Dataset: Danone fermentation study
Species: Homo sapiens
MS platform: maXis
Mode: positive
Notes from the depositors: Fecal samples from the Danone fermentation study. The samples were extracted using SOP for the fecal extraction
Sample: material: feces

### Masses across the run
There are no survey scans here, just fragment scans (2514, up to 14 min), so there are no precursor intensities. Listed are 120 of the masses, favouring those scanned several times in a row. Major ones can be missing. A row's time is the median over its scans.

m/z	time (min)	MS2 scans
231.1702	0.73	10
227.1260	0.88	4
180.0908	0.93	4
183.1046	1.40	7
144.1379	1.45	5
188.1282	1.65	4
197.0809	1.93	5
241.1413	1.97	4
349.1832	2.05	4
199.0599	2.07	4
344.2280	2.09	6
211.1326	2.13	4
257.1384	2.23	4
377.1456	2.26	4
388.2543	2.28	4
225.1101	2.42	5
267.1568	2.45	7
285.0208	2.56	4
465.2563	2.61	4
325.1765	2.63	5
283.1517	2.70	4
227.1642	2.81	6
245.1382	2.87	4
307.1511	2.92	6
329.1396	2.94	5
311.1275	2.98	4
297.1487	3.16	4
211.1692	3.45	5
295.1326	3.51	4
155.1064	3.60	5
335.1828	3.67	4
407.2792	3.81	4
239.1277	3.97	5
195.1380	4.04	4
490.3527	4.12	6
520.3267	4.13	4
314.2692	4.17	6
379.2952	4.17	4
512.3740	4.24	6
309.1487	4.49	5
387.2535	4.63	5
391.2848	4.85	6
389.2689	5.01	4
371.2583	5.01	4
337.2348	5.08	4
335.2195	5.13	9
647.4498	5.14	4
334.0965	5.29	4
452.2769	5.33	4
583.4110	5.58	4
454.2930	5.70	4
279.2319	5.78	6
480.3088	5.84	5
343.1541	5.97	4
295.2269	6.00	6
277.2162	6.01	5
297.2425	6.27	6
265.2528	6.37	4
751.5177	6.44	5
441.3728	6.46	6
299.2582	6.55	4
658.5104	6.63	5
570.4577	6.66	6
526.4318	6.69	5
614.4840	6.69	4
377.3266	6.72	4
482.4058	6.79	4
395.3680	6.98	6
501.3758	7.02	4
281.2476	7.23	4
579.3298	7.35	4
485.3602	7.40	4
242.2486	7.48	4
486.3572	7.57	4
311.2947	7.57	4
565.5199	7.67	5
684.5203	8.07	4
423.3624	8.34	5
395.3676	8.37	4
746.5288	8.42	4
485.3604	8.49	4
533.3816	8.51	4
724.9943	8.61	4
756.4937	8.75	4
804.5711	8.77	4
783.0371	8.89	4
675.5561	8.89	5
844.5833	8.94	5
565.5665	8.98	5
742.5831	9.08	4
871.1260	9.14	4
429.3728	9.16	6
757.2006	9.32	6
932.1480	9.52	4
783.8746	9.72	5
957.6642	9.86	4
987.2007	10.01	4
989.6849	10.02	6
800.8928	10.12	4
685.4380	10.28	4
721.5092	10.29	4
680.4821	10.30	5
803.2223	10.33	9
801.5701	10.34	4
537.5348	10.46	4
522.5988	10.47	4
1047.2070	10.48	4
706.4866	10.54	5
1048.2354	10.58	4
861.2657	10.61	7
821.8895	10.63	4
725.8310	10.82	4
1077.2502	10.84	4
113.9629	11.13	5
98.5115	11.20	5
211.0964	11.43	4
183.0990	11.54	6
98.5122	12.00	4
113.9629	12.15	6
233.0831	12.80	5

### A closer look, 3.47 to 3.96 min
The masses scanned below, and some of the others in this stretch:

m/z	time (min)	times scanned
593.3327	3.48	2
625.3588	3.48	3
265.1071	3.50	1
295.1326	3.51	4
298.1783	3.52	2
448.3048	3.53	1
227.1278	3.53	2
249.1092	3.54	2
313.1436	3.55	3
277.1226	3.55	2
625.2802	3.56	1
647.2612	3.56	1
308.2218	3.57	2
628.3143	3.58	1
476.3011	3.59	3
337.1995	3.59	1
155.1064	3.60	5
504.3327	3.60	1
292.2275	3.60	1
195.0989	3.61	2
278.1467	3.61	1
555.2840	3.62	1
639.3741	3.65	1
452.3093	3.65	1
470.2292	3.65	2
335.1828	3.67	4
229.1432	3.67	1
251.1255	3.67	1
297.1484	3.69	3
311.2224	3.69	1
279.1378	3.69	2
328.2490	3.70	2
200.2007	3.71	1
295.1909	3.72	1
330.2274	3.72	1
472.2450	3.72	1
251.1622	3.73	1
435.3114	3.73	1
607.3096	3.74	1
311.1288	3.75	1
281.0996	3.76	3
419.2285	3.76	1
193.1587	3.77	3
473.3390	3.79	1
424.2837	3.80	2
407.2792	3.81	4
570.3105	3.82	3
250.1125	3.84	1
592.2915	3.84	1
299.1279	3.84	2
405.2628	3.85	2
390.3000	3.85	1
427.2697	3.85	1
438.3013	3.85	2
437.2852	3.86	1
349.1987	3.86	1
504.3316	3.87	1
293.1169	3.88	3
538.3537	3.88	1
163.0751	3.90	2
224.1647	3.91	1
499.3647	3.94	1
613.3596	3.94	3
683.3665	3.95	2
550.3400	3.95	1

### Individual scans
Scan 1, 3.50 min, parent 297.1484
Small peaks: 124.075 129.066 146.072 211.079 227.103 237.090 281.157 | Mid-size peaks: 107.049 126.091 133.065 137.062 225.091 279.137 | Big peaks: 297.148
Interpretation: Tentative composition C19H21O3+.

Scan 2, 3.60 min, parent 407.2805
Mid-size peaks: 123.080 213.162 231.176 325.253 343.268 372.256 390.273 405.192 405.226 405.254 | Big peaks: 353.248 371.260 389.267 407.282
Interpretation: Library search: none. No formula scored well. Precursor loses 3 H2O to 353.248. By mass alone: 123.080 C8H11O+.

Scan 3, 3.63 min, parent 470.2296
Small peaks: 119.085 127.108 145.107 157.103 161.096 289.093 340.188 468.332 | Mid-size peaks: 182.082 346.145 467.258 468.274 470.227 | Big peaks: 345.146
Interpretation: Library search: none. No formula scored well. By mass alone: 119.085 C9H11+.

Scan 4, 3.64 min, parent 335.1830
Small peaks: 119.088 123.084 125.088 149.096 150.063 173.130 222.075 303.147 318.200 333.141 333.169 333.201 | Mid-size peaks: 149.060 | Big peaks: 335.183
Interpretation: Tentative composition C17H28NaO5+.

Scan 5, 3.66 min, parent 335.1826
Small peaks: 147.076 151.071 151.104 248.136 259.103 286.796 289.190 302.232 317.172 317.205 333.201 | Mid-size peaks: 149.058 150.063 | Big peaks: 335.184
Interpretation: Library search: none. No formula scored well. By mass alone: 147.076 C5H11N2O3+.

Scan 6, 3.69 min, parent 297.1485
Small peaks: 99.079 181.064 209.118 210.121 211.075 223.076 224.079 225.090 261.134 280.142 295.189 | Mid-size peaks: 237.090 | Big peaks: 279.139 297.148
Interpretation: Ion formula C19H21O3+; adduct and structure open.

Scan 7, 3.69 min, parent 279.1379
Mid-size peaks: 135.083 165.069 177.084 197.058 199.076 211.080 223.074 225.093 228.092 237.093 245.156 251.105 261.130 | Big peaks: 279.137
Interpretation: Tentative composition C19H19O2+.

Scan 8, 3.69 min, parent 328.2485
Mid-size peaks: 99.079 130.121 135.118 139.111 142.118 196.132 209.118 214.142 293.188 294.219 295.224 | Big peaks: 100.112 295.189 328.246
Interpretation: Tentative composition C18H34NO4+.

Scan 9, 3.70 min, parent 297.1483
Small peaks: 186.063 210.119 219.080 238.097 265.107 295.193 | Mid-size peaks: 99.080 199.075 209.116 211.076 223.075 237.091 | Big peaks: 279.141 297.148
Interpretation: Ion C19H21O3+, likely [M+H]+ of C19H20O3; structure open.

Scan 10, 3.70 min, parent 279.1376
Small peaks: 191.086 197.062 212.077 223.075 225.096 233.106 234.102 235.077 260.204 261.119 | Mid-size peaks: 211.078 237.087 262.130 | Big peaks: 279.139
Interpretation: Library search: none. No formula scored well. Precursor loses C4H8 to 223.075.

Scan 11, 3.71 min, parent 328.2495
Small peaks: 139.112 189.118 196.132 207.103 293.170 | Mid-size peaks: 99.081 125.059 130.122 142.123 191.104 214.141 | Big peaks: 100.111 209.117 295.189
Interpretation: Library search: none. No formula scored well. By mass alone: 130.122 C7H16NO+, 100.111 C6H14N+.

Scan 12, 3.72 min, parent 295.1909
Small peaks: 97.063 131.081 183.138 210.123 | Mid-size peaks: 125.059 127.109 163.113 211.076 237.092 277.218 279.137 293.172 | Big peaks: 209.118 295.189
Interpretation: Ion formula C17H27O4+; adduct and structure open. This scan alone may not settle the call.

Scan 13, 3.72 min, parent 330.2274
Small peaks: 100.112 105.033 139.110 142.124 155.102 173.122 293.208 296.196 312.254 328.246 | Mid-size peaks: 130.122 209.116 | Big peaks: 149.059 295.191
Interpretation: Tentative composition C17H32NO5+. Estimated probability 0.89.
Assigned peaks: m/z 149.059 C9H9O2+; m/z 130.122 C7H16NO+; m/z 105.033 C7H5O+; m/z 100.112 C6H14N+
Structure candidates for C17H28O5 [M+NH4]+, most likely first: CC1CCC2C(C)C(CCO)OC3OC4(C)CCC1C32OO4, p=13%; COCC1OC2OC3(C)CCC4C(C)CCC(C1C)C24OO3, p=5%; other, p=82%

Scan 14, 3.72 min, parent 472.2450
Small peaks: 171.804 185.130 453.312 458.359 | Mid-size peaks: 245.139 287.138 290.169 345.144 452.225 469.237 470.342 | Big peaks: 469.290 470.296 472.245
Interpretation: Ion formula C25H34N3O6+; adduct and structure open. This scan alone may not settle the call.

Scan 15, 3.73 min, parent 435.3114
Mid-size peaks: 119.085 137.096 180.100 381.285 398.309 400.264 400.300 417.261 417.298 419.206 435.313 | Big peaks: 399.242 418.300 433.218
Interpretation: Tentative composition C26H43O5+. This scan alone may not settle the call.

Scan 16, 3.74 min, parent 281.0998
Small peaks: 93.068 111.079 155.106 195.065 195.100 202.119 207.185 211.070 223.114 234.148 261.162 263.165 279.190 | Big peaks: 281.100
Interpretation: Tentative composition C12H18NaO6+. Estimated probability 0.56.
Assigned peaks: m/z 281.100 C12H18NaO6+ (precursor); m/z 195.100 C11H15O3+ loss of CH3NaO3; m/z 195.065 C10H11O4+; m/z 155.106 C9H15O2+ loss of C3H3NaO4; m/z 111.079 C7H11O+ loss of C5H7NaO5
Structure candidates for C12H18O6 [M+Na]+, most likely first: CC(=O)C1(C)CC2(O)OC(C)(C(C)=O)OC2(C)O1, p=33%; other, p=67%

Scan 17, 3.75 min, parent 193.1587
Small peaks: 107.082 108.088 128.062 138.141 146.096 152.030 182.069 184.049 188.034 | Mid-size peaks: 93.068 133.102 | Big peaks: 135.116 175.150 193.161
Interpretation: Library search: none. No formula scored well. By mass alone: 135.116 C10H15+.

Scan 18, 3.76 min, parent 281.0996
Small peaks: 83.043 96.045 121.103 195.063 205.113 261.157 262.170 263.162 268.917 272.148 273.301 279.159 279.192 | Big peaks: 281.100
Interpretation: Tentative composition C12H18NaO6+. Estimated probability 0.52.
Assigned peaks: m/z 281.100 C12H18NaO6+ (precursor); m/z 195.063 C8H12NaO4+ loss of C4H6O2
Structure candidates for C12H18O6 [M+Na]+, most likely first: CC(=O)C1(C)CC2(O)OC(C)(C(C)=O)OC2(C)O1, p=22%; other, p=78%

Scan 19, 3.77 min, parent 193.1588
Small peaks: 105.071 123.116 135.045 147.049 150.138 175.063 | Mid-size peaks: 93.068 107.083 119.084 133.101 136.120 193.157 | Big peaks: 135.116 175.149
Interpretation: Ion formula C13H21O+; adduct and structure open. This scan alone may not settle the call.

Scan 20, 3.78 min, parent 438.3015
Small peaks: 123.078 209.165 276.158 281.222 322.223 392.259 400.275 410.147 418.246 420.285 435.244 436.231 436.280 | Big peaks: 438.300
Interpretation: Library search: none. No formula scored well. Precursor loses C2H6O to 392.259.

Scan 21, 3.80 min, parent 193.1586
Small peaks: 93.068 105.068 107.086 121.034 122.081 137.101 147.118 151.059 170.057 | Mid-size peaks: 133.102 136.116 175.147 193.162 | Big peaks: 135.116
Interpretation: Ion C13H21O+, likely [M+H]+ of C13H20O; structure open. This scan alone may not settle the call. Estimated probability 0.74.
Assigned peaks: m/z 175.147 C13H19+ loss of H2O; m/z 135.116 C10H15+ loss of C3H6O; m/z 107.086 C8H11+ loss of C5H10O
Structure candidates for C13H20O [M+H]+, most likely first: Ionone, CC(=O)C=CC1C(C)=CCCC1(C)C, p=9%; 1-(3-methyl-6-prop-1-en-2-ylcyclohex-2-en-1-yl)propan-2-one, C=C(C)C1CCC(C)=CC1CC(C)=O, p=5%; pseudoionone, CC(=O)C=CC=C(C)CCC=C(C)C, p=3%; other, p=83%

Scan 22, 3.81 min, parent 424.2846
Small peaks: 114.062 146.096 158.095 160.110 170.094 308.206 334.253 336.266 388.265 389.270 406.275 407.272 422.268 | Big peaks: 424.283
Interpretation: Tentative composition C27H38NO3+.

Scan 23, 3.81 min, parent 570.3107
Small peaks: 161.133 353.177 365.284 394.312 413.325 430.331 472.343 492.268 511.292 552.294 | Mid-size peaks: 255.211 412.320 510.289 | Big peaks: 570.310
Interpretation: Ion C29H48NO8S+, likely [M+H]+ of C29H47NO8S; structure open.

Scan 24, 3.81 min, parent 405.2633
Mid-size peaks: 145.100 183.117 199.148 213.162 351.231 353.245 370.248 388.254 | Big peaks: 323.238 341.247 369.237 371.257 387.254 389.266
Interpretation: Ion C24H37O5+, likely [M+H]+ of C24H36O5; structure open.

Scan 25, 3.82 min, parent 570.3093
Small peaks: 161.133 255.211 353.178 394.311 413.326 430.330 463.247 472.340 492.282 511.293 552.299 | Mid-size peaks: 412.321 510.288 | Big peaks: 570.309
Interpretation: Ion C29H48NO8S+, likely [M+H]+ of C29H47NO8S; structure open. Estimated probability 0.92.
Assigned peaks: m/z 570.309 C29H48NO8S+ (precursor); m/z 510.288 C27H44NO6S+ loss of C2H4O2; m/z 472.340 C29H46NO4+ loss of H2O4S; m/z 430.330 C27H44NO3+ loss of C2H4O5S; m/z 412.321 C27H42NO2+ loss of C2H6O6S

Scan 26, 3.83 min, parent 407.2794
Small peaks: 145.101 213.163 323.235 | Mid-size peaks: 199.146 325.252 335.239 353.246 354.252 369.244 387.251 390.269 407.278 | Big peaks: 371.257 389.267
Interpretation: Tentatively 3-alpha-7-beta-12-keto, CC(CCC(=O)O)C1CCC2C3C(O)CC4CC(O)CCC4(C)C3CC(=O)C12C (C24H38O5, [M+H]+). Estimated probability 0.55.
Assigned peaks: m/z 407.278 C24H39O5+ (precursor); m/z 389.267 C24H37O4+ loss of H2O; m/z 371.257 C24H35O3+ loss of 2 H2O; m/z 353.246 C24H33O2+ loss of 3 H2O; m/z 325.252 C23H33O+; m/z 323.235 C23H31O+; m/z 213.163 C16H21+ loss of C8H18O5; m/z 145.101 C11H13+
Structure candidates for C24H38O5 [M+H]+, most likely first: 3-alpha-7-beta-12-keto, CC(CCC(=O)O)C1CCC2C3C(O)CC4CC(O)CCC4(C)C3CC(=O)C12C, p=55%; 3alpha,12beta-Dihydroxy-11-oxo-5beta-cholan-24-oic Acid, CC(CCC(=O)O)C1CCC2C3CCC4CC(O)CCC4(C)C3C(=O)C(O)C12C, p=5%; CC(CCC(=O)O)C1CC(=O)C2C3CCC4CC(O)CCC4(C)C3CC(O)C12C, p=4%; other, p=36%

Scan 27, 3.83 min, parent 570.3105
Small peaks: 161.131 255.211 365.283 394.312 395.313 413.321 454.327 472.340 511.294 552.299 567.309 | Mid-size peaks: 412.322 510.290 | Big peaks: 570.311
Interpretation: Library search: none. No formula scored well. Precursor loses H2O to 552.299.

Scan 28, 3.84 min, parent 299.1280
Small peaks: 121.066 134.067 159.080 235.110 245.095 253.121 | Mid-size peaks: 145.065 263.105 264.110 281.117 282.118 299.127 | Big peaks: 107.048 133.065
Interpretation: Tentatively Enterolactone, O=C1OCC(Cc2cccc(O)c2)C1Cc1cccc(O)c1 or a related isomer (C18H18O4, [M+H]+). This scan alone may not settle the call. Estimated probability 0.64.
Assigned peaks: m/z 299.127 C18H19O4+ (precursor); m/z 281.117 C18H17O3+ loss of H2O; m/z 263.105 C18H15O2+ loss of 2 H2O; m/z 253.121 C17H17O2+ loss of CH2O2; m/z 245.095 C18H13O+ loss of 3 H2O; m/z 159.080 C11H11O+ loss of C7H8O3; m/z 133.065 C9H9O+ loss of C9H10O3; m/z 107.048 C7H7O+ loss of C11H12O3
Structure candidates for C18H18O4 [M+H]+, most likely first: Enterolactone, O=C1OCC(Cc2cccc(O)c2)C1Cc1cccc(O)c1, p=29%; 3,4-bis[(4-hydroxyphenyl)methyl]oxolan-2-one, O=C1OCC(Cc2ccc(O)cc2)C1Cc1ccc(O)cc1, p=7%; other, p=64%

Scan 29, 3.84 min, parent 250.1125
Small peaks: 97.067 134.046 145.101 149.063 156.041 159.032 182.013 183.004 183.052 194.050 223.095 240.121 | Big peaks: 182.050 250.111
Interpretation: Ion formula C11H16N5S+; adduct and structure open. This scan alone may not settle the call.

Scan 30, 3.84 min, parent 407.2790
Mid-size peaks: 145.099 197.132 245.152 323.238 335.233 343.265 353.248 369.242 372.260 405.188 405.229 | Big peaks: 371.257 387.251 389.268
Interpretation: Ion formula C24H39O5+; adduct and structure open.

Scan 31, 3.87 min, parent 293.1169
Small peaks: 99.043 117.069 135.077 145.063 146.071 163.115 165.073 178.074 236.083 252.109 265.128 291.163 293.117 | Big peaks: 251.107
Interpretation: Ion formula C19H17O3+; adduct and structure open. This scan alone may not settle the call.

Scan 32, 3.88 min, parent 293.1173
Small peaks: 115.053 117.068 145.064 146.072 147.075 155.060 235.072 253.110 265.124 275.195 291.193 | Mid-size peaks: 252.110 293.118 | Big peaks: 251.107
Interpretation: Ion formula C19H17O3+; adduct and structure open. This scan alone may not settle the call.

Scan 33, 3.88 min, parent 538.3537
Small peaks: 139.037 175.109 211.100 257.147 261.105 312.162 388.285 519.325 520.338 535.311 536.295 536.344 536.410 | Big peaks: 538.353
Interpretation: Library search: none. No formula scored well.

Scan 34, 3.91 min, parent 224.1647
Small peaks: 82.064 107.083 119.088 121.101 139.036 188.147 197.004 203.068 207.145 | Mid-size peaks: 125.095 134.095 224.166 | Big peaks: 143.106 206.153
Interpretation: Ion formula C13H22NO2+; adduct and structure open. Estimated probability 0.97.
Assigned peaks: m/z 224.166 C13H22NO2+ (precursor); m/z 206.153 C13H20NO+ loss of H2O; m/z 143.106 C8H15O2+ loss of C5H7N; m/z 125.095 C8H13O+ loss of C5H9NO; m/z 121.101 C9H13+ loss of C4H9NO2; m/z 82.064 C5H8N+ loss of C8H14O2

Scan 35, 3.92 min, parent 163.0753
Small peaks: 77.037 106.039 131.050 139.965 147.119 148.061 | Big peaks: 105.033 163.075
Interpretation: Ion C10H11O2+, likely [M+H]+ of C10H10O2; structure open. This scan alone may not settle the call. Estimated probability 0.86.
Assigned peaks: m/z 163.075 C10H11O2+ (precursor); m/z 105.033 C7H5O+ loss of C3H6O
Structure candidates for C10H10O2 [M+H]+, most likely first: Allyl benzoate, C=CCOC(=O)c1ccccc1, p=31%; Benzoylacetone, CC(=O)CC(=O)c1ccccc1, p=17%; 1-(7-methoxycyclohepta-1,3,4,6-tetraen-1-yl)ethanone, COC1=CC=C=CC=C1C(C)=O, p=14%; other, p=38%

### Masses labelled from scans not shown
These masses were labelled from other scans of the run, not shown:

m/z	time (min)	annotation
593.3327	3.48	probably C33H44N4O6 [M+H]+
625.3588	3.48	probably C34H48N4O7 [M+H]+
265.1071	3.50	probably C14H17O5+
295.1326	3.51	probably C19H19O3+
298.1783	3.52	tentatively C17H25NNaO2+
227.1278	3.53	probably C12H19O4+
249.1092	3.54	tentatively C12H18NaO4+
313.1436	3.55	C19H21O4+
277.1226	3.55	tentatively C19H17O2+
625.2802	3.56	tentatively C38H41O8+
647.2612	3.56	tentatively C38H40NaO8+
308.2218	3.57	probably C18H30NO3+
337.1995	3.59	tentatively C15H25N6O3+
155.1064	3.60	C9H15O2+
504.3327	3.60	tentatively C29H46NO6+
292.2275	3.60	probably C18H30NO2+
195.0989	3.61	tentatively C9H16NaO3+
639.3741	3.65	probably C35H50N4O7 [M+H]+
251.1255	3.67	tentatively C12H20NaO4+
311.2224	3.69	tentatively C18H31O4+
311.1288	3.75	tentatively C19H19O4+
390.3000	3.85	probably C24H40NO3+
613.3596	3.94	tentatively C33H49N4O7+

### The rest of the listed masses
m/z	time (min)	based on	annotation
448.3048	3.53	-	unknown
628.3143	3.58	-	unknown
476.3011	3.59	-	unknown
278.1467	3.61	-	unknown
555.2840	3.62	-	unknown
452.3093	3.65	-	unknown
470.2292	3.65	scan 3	unknown
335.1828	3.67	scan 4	tentatively C17H28NaO5+
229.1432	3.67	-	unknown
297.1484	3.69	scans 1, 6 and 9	probably C19H20O3 [M+H]+
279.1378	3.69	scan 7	tentatively C19H19O2+
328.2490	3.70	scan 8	tentatively C18H34NO4+
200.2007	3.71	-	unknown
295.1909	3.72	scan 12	probably C17H27O4+
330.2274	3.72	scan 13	tentatively C17H32NO5+
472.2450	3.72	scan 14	probably C25H34N3O6+
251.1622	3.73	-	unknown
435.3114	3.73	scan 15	tentatively C26H43O5+
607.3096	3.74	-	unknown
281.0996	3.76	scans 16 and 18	tentatively C12H18NaO6+
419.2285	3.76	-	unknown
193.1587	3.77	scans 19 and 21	probably C13H20O [M+H]+
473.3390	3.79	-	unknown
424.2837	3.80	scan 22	tentatively C27H38NO3+
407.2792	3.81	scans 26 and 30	tentatively 3-alpha-7-beta-12-keto, C24H38O5 [M+H]+
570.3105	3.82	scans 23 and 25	probably C29H47NO8S [M+H]+
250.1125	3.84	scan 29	probably C11H16N5S+
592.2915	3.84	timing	probably [M+Na]+ of the molecule that gives 570.3105 (C29H47NO8S)
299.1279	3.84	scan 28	tentatively Enterolactone or an isomer, C18H18O4 [M+H]+
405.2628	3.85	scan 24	probably C24H36O5 [M+H]+
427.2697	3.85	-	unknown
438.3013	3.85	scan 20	unknown
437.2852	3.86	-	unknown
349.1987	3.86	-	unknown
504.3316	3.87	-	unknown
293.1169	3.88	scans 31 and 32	probably C19H17O3+
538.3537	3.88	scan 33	unknown
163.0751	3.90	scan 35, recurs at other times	probably C10H10O2 [M+H]+ (perhaps background, or a peak's tail)
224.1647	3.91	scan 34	C13H22NO2+
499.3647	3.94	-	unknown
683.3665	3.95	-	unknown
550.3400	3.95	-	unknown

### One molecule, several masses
- At 3.82 min, 2 masses probably come from one molecule, C29H47NO8S: 570.3105 [M+H]+ and 592.2915 [M+Na]+.